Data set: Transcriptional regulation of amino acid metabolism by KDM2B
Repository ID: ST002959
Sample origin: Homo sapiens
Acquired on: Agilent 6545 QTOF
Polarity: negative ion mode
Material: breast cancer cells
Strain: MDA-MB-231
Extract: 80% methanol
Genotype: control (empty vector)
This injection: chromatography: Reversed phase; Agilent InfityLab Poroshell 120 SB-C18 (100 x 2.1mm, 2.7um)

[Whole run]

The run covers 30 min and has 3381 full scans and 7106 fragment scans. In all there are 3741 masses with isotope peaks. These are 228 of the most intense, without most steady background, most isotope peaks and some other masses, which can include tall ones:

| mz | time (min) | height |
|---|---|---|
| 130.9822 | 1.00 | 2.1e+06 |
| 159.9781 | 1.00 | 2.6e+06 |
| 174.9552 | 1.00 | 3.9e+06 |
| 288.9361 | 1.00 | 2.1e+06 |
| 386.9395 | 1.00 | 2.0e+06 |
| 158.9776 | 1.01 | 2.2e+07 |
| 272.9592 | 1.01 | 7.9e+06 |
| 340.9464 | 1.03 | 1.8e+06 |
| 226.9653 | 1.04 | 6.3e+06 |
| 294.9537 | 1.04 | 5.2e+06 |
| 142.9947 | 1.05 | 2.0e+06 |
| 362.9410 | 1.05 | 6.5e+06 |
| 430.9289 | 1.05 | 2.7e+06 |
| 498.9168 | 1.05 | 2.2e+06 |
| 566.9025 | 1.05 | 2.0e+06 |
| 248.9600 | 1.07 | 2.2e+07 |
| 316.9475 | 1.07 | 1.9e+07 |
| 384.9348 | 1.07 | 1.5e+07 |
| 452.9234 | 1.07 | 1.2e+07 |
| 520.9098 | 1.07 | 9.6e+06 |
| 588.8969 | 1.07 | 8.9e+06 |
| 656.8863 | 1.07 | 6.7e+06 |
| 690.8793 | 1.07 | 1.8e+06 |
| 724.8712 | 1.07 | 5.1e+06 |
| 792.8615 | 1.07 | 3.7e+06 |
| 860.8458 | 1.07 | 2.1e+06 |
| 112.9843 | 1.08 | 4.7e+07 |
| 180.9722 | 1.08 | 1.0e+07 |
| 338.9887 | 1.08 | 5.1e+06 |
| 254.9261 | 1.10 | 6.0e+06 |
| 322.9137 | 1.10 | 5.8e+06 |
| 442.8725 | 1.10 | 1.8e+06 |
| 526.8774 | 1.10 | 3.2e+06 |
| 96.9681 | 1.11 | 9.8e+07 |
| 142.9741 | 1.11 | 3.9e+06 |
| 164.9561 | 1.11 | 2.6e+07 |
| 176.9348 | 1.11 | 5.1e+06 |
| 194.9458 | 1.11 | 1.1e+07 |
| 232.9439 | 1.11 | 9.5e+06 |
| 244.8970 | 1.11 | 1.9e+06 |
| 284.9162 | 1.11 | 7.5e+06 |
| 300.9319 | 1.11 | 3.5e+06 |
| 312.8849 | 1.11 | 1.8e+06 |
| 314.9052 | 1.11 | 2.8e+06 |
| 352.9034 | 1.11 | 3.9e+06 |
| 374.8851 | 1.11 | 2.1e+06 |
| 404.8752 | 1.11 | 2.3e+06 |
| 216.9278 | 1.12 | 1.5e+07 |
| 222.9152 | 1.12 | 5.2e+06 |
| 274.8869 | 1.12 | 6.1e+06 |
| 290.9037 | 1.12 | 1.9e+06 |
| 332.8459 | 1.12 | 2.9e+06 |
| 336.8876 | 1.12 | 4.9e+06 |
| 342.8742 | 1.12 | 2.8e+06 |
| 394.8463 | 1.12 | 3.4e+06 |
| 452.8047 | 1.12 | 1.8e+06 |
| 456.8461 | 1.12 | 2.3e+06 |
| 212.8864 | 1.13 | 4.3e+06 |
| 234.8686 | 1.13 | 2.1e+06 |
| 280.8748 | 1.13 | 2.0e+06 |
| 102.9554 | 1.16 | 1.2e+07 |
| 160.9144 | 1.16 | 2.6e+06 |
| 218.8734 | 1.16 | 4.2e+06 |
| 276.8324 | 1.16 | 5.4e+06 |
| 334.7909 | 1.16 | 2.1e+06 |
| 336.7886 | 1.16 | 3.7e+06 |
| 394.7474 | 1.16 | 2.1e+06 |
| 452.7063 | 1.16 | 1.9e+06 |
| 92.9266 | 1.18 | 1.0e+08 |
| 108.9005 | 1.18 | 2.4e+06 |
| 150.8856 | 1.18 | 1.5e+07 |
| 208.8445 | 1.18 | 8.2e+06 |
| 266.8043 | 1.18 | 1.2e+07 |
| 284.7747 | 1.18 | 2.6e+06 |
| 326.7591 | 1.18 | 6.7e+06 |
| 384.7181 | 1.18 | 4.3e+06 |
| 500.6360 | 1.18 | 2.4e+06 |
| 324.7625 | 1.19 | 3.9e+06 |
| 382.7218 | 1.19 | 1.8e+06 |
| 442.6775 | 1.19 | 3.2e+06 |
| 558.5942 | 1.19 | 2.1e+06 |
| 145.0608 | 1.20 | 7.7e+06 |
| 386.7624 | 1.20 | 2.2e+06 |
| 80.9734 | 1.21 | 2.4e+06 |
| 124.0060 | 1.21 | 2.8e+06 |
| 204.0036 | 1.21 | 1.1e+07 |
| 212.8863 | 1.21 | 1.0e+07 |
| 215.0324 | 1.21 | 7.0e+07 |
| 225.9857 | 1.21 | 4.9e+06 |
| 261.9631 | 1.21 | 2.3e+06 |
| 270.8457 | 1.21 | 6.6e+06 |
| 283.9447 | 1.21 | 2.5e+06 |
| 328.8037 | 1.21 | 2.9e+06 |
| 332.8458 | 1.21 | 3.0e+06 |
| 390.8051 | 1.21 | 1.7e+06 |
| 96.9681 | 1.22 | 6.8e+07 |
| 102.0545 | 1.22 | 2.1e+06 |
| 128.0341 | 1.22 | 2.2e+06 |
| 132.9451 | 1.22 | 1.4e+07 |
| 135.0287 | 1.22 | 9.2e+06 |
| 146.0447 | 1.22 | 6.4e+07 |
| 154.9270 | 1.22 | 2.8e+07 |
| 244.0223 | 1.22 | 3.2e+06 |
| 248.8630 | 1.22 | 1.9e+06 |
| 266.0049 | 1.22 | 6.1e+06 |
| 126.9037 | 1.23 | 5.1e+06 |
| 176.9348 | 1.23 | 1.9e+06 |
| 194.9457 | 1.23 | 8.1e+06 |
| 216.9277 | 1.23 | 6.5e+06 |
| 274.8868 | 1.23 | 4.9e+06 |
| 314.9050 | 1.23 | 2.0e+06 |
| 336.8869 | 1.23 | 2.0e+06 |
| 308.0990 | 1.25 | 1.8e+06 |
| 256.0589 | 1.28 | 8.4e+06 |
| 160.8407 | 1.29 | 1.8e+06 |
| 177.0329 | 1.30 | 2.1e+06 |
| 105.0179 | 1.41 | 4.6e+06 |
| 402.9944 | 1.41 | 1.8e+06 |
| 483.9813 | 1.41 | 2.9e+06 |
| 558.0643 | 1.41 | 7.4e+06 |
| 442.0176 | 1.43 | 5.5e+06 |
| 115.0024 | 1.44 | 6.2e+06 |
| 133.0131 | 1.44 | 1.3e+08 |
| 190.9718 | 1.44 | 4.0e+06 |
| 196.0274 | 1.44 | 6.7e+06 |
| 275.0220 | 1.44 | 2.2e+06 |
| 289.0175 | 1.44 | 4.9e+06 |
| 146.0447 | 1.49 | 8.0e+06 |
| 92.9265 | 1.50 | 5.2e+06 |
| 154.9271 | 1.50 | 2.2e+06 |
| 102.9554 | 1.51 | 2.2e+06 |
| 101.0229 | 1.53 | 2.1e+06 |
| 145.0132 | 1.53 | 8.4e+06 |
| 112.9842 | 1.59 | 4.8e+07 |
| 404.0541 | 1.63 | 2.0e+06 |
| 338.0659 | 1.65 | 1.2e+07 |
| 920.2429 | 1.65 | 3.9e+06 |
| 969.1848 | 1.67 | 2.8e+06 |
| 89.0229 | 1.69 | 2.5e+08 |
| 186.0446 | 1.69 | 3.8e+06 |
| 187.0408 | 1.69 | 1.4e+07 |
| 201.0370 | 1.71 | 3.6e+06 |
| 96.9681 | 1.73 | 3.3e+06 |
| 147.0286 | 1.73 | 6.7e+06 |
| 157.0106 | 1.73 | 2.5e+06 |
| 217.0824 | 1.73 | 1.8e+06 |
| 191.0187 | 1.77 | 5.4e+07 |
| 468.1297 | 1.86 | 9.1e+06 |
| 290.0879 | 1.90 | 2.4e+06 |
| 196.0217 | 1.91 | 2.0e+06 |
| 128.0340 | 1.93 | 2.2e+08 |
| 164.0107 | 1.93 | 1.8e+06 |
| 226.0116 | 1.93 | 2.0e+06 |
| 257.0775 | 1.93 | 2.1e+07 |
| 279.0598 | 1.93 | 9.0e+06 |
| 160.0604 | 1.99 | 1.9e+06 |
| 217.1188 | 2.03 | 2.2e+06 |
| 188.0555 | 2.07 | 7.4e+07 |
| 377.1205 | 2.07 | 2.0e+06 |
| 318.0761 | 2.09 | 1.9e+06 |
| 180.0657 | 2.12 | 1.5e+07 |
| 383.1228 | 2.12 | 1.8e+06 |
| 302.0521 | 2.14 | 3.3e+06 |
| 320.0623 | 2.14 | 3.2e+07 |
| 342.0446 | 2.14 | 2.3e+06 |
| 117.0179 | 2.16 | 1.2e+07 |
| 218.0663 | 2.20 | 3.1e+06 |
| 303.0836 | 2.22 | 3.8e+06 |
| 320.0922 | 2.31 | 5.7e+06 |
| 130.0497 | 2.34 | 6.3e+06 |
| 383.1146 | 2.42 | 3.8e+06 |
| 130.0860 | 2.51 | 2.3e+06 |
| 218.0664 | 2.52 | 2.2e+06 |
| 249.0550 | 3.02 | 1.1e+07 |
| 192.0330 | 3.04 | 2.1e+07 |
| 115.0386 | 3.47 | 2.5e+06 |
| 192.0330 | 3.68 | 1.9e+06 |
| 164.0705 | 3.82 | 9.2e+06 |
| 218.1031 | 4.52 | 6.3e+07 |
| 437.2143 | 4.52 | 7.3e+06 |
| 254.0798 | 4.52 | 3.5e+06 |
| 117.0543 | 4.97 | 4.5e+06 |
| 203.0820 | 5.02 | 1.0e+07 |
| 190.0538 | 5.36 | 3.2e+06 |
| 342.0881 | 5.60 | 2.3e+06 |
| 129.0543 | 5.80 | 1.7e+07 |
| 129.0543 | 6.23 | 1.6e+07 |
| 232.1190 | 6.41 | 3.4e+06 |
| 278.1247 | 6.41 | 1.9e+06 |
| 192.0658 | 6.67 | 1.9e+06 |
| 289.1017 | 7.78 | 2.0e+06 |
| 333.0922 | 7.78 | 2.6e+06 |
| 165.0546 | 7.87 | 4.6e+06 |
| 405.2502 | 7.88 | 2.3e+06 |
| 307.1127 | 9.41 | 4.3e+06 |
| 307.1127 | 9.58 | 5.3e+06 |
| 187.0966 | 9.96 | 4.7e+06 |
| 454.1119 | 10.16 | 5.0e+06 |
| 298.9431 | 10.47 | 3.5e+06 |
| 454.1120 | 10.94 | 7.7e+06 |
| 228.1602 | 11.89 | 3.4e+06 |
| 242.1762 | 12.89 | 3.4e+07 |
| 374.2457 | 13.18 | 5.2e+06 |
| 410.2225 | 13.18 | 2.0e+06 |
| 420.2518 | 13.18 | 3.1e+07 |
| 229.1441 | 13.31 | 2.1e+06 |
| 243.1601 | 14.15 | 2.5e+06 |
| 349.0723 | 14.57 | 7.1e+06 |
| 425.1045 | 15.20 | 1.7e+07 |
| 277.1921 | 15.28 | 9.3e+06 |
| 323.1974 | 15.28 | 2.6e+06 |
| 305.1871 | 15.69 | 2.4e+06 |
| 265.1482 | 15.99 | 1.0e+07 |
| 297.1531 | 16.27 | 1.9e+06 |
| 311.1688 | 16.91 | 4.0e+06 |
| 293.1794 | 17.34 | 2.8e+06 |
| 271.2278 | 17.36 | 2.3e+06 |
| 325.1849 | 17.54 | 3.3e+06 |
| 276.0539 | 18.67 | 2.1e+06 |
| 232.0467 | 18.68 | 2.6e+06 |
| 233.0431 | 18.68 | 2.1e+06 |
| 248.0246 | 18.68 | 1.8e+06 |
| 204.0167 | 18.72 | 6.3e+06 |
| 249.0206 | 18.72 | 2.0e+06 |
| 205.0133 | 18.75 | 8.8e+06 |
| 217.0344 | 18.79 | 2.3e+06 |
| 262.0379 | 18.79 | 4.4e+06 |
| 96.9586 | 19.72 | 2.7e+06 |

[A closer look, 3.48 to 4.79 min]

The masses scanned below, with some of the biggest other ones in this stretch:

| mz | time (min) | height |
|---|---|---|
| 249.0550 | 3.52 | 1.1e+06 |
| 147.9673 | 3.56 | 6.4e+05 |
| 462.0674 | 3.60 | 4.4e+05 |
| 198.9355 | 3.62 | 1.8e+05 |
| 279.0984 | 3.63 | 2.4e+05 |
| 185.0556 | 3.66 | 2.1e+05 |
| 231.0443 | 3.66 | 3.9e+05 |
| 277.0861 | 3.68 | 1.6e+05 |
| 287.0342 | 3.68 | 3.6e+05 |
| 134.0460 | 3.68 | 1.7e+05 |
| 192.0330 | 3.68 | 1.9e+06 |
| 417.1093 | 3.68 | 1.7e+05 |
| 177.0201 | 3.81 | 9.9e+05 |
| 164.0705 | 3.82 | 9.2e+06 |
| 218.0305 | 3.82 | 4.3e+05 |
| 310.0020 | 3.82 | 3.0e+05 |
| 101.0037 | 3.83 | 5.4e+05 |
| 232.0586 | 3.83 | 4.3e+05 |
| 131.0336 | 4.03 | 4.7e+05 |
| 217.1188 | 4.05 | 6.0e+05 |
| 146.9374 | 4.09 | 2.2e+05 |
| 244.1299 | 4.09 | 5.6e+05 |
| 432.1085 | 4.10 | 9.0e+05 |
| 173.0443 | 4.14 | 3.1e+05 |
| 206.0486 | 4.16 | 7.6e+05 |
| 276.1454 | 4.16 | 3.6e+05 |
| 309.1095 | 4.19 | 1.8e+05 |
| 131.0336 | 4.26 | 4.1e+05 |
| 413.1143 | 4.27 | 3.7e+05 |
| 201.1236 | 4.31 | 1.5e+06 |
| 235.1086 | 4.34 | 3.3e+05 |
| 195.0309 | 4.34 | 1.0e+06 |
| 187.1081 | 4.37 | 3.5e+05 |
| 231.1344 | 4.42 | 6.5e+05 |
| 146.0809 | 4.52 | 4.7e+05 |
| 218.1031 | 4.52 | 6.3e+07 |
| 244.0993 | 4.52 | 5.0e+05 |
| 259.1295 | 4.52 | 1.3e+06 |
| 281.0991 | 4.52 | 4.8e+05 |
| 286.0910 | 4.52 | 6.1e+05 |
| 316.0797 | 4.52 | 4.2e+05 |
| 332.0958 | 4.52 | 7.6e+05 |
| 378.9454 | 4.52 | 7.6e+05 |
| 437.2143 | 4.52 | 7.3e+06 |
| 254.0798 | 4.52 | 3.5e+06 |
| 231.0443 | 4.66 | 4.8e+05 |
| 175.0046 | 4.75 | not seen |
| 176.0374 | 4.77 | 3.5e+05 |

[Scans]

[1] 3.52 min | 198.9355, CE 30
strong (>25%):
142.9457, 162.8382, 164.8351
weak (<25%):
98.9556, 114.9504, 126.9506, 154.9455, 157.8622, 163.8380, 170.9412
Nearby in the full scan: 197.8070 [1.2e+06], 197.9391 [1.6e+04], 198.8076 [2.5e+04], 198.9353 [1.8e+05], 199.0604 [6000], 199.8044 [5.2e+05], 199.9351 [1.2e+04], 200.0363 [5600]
Reads as inorganic or metal-containing ion.

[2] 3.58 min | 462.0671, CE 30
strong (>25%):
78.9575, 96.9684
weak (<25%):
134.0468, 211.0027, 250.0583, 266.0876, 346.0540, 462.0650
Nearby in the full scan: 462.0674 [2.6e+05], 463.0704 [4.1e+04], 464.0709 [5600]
Best structure, with high confidence: N(6)-(1,2-dicarboxyethyl)-AMP, O=C(O)CC(Nc1ncnc2c1ncn2C1OC(COP(=O)(O)O)C(O)C1O)C(=O)O (C14H18N5O11P, [M-H]-). Class: Purine nucleotides.
Structure candidates for C14H18N5O11P [M-H]-, most likely first: N(6)-(1,2-dicarboxyethyl)-AMP, O=C(O)CC(Nc1ncnc2c1ncn2C1OC(COP(=O)(O)O)C(O)C1O)C(=O)O 93%; not listed 7%
Peak assignments: 462.0650: C14H17N5O11P- precursor; 346.0540: C10H13N5O7P-; 266.0876: C10H12N5O4-; 250.0583: C7H13N3O5P-; 134.0468: C5H4N5- deprotonated adenine; 96.9684: H2O4P- dihydrogen phosphate; 78.9575: O3P- metaphosphate

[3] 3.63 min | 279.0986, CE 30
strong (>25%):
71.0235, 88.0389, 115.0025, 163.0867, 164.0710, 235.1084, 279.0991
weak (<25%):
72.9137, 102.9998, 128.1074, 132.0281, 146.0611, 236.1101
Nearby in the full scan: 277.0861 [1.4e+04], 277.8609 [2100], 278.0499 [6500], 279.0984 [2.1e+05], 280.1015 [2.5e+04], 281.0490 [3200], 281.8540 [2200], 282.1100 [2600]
No confident match or formula.

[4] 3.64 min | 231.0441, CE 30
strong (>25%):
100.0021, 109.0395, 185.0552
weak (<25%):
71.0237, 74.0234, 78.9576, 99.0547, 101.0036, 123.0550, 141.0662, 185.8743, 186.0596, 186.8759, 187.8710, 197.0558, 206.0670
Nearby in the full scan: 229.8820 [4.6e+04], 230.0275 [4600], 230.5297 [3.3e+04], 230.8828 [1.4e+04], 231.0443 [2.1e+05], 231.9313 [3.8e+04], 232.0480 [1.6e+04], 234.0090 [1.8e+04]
[M-H]- of C8H12N2O4S; a weak lead is 2-[(3-acetyl-1,3-thiazolidine-4-carbonyl)amino]acetic acid, CC(=O)N1CSCC1C(=O)NCC(=O)O or something close to it. Class: Carboxylic acids and derivatives. A better scan would help confirm this.
Peak assignments: 197.0558: C8H9N2O4- loss of H2S; 185.0552: C7H9N2O4- loss of CH2S; 141.0662: C6H9N2O2- loss of C2H2O2S; 123.0550: C6H7N2O-; 109.0395: C5H5N2O-; 99.0547: C4H7N2O-; 74.0234: C2H4NO2-; 71.0237: C2H3N2O-

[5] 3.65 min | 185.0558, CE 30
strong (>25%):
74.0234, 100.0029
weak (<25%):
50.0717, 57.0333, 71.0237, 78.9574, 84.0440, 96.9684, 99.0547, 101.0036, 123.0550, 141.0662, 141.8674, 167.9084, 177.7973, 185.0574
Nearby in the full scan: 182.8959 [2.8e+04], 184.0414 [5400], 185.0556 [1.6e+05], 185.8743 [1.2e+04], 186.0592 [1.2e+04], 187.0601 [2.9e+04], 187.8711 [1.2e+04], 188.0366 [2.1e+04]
Comes out with scan 4, whose fragments include this mass, so it may be a piece broken off in the ion source. Going by this scan only: The ion is C7H9N2O4-. May be an in-source fragment.
Peak assignments: 185.0574: C7H9N2O4- precursor; 141.0662: C6H9N2O2- loss of CO2; 123.0550: C6H7N2O- loss of CH2O3; 100.0029: C3H2NO3- loss of C4H7NO; 99.0547: C4H7N2O- loss of C3H2O3; 84.0440: C4H6NO-; 74.0234: C2H4NO2-; 71.0237: C2H3N2O-; 57.0333: C3H5O-

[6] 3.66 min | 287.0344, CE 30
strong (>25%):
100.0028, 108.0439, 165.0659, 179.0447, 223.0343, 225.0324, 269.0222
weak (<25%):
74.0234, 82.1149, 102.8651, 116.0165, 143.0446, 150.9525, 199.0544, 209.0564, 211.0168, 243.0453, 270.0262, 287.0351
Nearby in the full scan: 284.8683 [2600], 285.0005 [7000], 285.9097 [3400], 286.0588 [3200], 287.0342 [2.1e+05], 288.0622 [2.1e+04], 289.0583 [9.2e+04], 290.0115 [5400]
Reads as metal adduct ion.

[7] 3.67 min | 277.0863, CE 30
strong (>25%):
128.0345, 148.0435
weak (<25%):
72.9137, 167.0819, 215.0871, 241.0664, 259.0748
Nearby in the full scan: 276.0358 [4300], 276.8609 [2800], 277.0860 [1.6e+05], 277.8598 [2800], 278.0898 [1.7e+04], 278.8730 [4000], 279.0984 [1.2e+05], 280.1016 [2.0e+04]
[M-H]- of gamma-Glutamylmethionine (C10H18N2O5S); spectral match. CSCCC(NC(=O)CCC(N)C(=O)O)C(=O)O. (Carboxylic acids and derivatives).
Peak assignments: 259.0748: C10H15N2O4S- loss of H2O; 167.0819: C8H11N2O2-; 148.0435: C5H10NO2S-; 128.0345: C5H6NO3-

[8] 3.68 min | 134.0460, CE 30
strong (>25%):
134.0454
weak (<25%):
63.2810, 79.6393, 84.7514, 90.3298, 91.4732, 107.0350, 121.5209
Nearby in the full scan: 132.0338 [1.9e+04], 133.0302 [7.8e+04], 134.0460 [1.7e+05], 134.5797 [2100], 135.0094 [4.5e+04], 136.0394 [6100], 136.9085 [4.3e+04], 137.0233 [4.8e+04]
Tentative composition C4H8NO4-. A better scan would help confirm this.

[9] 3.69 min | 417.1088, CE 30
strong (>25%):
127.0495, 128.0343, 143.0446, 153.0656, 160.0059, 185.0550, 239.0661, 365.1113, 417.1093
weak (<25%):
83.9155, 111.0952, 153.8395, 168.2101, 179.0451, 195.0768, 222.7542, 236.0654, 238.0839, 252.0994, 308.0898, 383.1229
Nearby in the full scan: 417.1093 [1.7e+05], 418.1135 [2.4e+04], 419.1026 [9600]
Ranked ion formulas (unconfirmed): C15H21N4O8S-, score 0.44.

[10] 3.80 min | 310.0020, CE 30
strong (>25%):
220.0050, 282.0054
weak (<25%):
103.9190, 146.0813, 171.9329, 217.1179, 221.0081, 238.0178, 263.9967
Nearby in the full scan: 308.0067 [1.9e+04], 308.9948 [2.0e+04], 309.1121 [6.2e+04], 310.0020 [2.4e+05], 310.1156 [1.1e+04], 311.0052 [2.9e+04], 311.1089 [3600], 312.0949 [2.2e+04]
Mass differences fit CO to 282.0054.

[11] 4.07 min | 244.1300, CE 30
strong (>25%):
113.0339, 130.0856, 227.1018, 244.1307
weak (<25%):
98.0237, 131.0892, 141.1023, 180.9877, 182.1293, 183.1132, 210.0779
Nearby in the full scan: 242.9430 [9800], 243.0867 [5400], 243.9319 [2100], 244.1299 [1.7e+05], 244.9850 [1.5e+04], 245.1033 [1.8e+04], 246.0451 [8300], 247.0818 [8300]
The ion is C10H18N3O4-. Class: Carboxylic acids and derivatives.
Peak assignments: 244.1307: C10H18N3O4- precursor; 227.1018: C10H15N2O4- loss of NH3; 183.1132: C9H15N2O2- loss of CH3NO2; 182.1293: C9H16N3O- loss of CH2O3; 141.1023: C7H13N2O-; 130.0856: C6H12NO2-; 113.0339: C4H5N2O2-; 98.0237: C4H4NO2-

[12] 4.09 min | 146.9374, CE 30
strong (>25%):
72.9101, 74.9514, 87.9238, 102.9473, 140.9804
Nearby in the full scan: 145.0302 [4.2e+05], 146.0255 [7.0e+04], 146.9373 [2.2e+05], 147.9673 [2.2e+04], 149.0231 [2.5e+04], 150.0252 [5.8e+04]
Reads as inorganic or metal-containing ion.

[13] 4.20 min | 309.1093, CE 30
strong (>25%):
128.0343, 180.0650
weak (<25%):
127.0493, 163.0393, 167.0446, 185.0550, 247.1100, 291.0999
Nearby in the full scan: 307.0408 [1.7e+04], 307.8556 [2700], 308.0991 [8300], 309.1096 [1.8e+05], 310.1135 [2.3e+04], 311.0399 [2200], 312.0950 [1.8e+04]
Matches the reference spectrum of Glutamyltyrosine. Formula C14H18N2O6, ion [M-H]-, structure NC(CCC(O)=NC(Cc1ccc(O)cc1)C(=O)O)C(=O)O. Belongs to Carboxylic acids and derivatives.
Peak assignments: 185.0550: C7H9N2O4-; 180.0650: C9H10NO3-; 167.0446: C7H7N2O3-; 163.0393: C9H7O3-; 128.0343: C5H6NO3-

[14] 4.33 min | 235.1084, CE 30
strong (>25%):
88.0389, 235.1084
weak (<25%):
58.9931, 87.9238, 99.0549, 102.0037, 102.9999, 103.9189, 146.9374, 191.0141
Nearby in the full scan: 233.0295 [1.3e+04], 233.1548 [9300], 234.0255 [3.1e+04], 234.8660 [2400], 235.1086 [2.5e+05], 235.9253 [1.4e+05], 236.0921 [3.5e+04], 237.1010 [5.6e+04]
Ion C12H15N2O3-, likely [M-H]- of C12H16N2O3; structure open. Class: Carboxylic acids and derivatives.
Peak assignments: 235.1084: C12H15N2O3- precursor; 99.0549: C4H7N2O-; 88.0389: C3H6NO2-

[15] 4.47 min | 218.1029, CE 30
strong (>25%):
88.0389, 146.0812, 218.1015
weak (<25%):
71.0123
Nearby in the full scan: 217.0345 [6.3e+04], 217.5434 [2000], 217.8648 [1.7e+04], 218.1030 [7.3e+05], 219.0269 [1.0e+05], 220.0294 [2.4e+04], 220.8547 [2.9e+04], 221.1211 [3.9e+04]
Best structure, with high confidence: pantothenic acid, CC(C)(CO)C(O)C(=O)NCCC(=O)O (C9H17NO5, [M-H]-). Class: Organooxygen compounds.
Structure candidates for C9H17NO5 [M-H]-, most likely first: pantothenic acid, CC(C)(CO)C(O)C(=O)NCCC(=O)O 97%; not listed 3%
Peak assignments: 218.1015: C9H16NO5- precursor; 146.0812: C6H12NO3- loss of C3H4O2; 88.0389: C3H6NO2-; 71.0123: C3H3O2-

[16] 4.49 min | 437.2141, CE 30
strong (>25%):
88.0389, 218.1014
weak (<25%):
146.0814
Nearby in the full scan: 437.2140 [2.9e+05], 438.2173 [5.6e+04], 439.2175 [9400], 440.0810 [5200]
Elutes with scan 15, and together they fit one molecule, C9H17NO5, as [M-H]- there and [2M-H]- here. So this ion is probably C18H33N2O10-.
Peak assignments: 218.1014: C9H16NO5-; 146.0814: C6H12NO3-; 88.0389: C3H6NO2-

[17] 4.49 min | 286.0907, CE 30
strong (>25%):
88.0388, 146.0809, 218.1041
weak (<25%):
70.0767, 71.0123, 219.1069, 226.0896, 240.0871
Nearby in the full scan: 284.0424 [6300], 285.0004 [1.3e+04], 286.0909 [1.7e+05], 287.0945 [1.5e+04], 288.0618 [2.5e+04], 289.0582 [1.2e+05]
Elutes with scan 15, and the two masses fit one molecule, C9H17NO5, as [M-H]- there and [M-H+HCOONa]- here. The ion is then C10H17NNaO7-.

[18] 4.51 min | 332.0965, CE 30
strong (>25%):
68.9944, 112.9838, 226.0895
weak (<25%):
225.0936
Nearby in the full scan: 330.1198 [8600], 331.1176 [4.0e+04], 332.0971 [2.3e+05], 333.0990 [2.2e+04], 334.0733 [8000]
Appears at about the same time as scan 15, and together they fit one molecule, C9H17NO5, as [M-H]- there and [M+CF3COO]- here. So this ion is probably C11H17F3NO7-.
Peak assignments: 225.0936: C9H15F2O4-; 112.9838: C2F3O2-; 68.9944: CF3-

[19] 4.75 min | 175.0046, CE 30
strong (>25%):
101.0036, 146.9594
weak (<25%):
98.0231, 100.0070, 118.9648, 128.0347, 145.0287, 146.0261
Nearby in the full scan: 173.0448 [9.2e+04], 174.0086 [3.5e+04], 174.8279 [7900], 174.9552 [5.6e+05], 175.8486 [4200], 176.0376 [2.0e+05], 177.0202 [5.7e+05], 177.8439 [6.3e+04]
Mass differences fit C2H2O3 to 101.0036.

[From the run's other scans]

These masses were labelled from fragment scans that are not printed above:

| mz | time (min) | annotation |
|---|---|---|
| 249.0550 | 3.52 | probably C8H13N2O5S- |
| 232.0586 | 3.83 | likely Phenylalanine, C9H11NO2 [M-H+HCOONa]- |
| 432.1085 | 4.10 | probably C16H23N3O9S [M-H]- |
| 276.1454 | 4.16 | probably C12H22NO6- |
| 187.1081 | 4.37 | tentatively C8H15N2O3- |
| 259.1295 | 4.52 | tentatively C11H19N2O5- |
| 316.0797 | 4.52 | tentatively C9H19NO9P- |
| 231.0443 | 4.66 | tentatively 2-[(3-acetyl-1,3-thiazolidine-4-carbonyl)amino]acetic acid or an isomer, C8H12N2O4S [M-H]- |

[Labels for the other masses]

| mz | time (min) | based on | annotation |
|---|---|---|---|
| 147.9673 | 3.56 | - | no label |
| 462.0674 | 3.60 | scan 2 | N(6)-(1,2-dicarboxyethyl)-AMP, C14H18N5O11P [M-H]- |
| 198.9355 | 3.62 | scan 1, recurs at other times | probably an inorganic or metal-containing ion (perhaps background, or a peak's tail) |
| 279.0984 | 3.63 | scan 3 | no label |
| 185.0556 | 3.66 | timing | probably an in-source fragment of the molecule that gives 231.0443 (C8H12N2O4S) |
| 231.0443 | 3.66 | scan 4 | tentatively 2-[(3-acetyl-1,3-thiazolidine-4-carbonyl)amino]acetic acid or an isomer, C8H12N2O4S [M-H]- |
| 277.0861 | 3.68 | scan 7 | putatively gamma-Glutamylmethionine, C10H18N2O5S [M-H]- |
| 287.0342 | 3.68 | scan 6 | probably a metal adduct ion |
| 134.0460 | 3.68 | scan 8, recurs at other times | tentatively C4H8NO4- (perhaps background, or a peak's tail) |
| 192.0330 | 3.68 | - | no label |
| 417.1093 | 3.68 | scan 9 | no label |
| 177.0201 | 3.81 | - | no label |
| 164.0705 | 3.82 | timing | probably [M-H]- of the molecule that gives 232.0586 (likely Phenylalanine) |
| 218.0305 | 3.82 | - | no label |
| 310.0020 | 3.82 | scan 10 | no label |
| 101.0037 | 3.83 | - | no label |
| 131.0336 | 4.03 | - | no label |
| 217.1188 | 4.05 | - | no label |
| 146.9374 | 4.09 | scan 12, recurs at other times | probably an inorganic or metal-containing ion (perhaps background, or a peak's tail) |
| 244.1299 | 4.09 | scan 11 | C10H18N3O4- |
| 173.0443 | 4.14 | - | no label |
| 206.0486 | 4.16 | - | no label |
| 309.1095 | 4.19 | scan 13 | putatively Glutamyltyrosine, C14H18N2O6 [M-H]- |
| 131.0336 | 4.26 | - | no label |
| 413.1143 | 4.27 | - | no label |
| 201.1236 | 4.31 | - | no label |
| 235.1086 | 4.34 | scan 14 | probably C12H16N2O3 [M-H]- |
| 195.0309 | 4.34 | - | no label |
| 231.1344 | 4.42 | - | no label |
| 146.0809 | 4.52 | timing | probably an in-source fragment of the molecule that gives 218.1031 (pantothenic acid) |
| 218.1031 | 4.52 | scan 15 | pantothenic acid, C9H17NO5 [M-H]- |
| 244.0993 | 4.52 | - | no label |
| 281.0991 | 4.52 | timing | probably [M+NO3]- of the molecule that gives 218.1031 (pantothenic acid) |
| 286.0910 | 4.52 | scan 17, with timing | probably [M-H+HCOONa]- of the molecule that gives 218.1031 (pantothenic acid) |
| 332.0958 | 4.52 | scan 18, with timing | probably [M+CF3COO]- of the molecule that gives 218.1031 (pantothenic acid) |
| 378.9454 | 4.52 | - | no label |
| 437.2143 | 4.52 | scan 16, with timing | probably [2M-H]- of the molecule that gives 218.1031 (pantothenic acid) |
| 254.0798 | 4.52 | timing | probably [M+Cl]- of the molecule that gives 218.1031 (pantothenic acid) |
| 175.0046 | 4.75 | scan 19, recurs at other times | no label (perhaps background, or a peak's tail) |
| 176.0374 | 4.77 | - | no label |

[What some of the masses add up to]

- At 3.66 min, 2 masses probably come from one molecule, tentatively 2-[(3-acetyl-1,3-thiazolidine-4-carbonyl)amino]acetic acid or an isomer (C8H12N2O4S): 231.0443 [M-H]- and 185.0556 fragment.
- At 3.83 min, 2 masses probably come from one molecule, likely Phenylalanine (C9H11NO2): 232.0586 [M-H+HCOONa]- and 164.0705 [M-H]-.
- At 4.52 min, 7 masses probably come from one molecule, pantothenic acid (C9H17NO5): 218.1031 [M-H]-, 254.0798 [M+Cl]-, 281.0991 [M+NO3]-, 286.0910 [M-H+HCOONa]-, 332.0958 [M+CF3COO]-, 437.2143 [2M-H]- and 146.0809 fragment.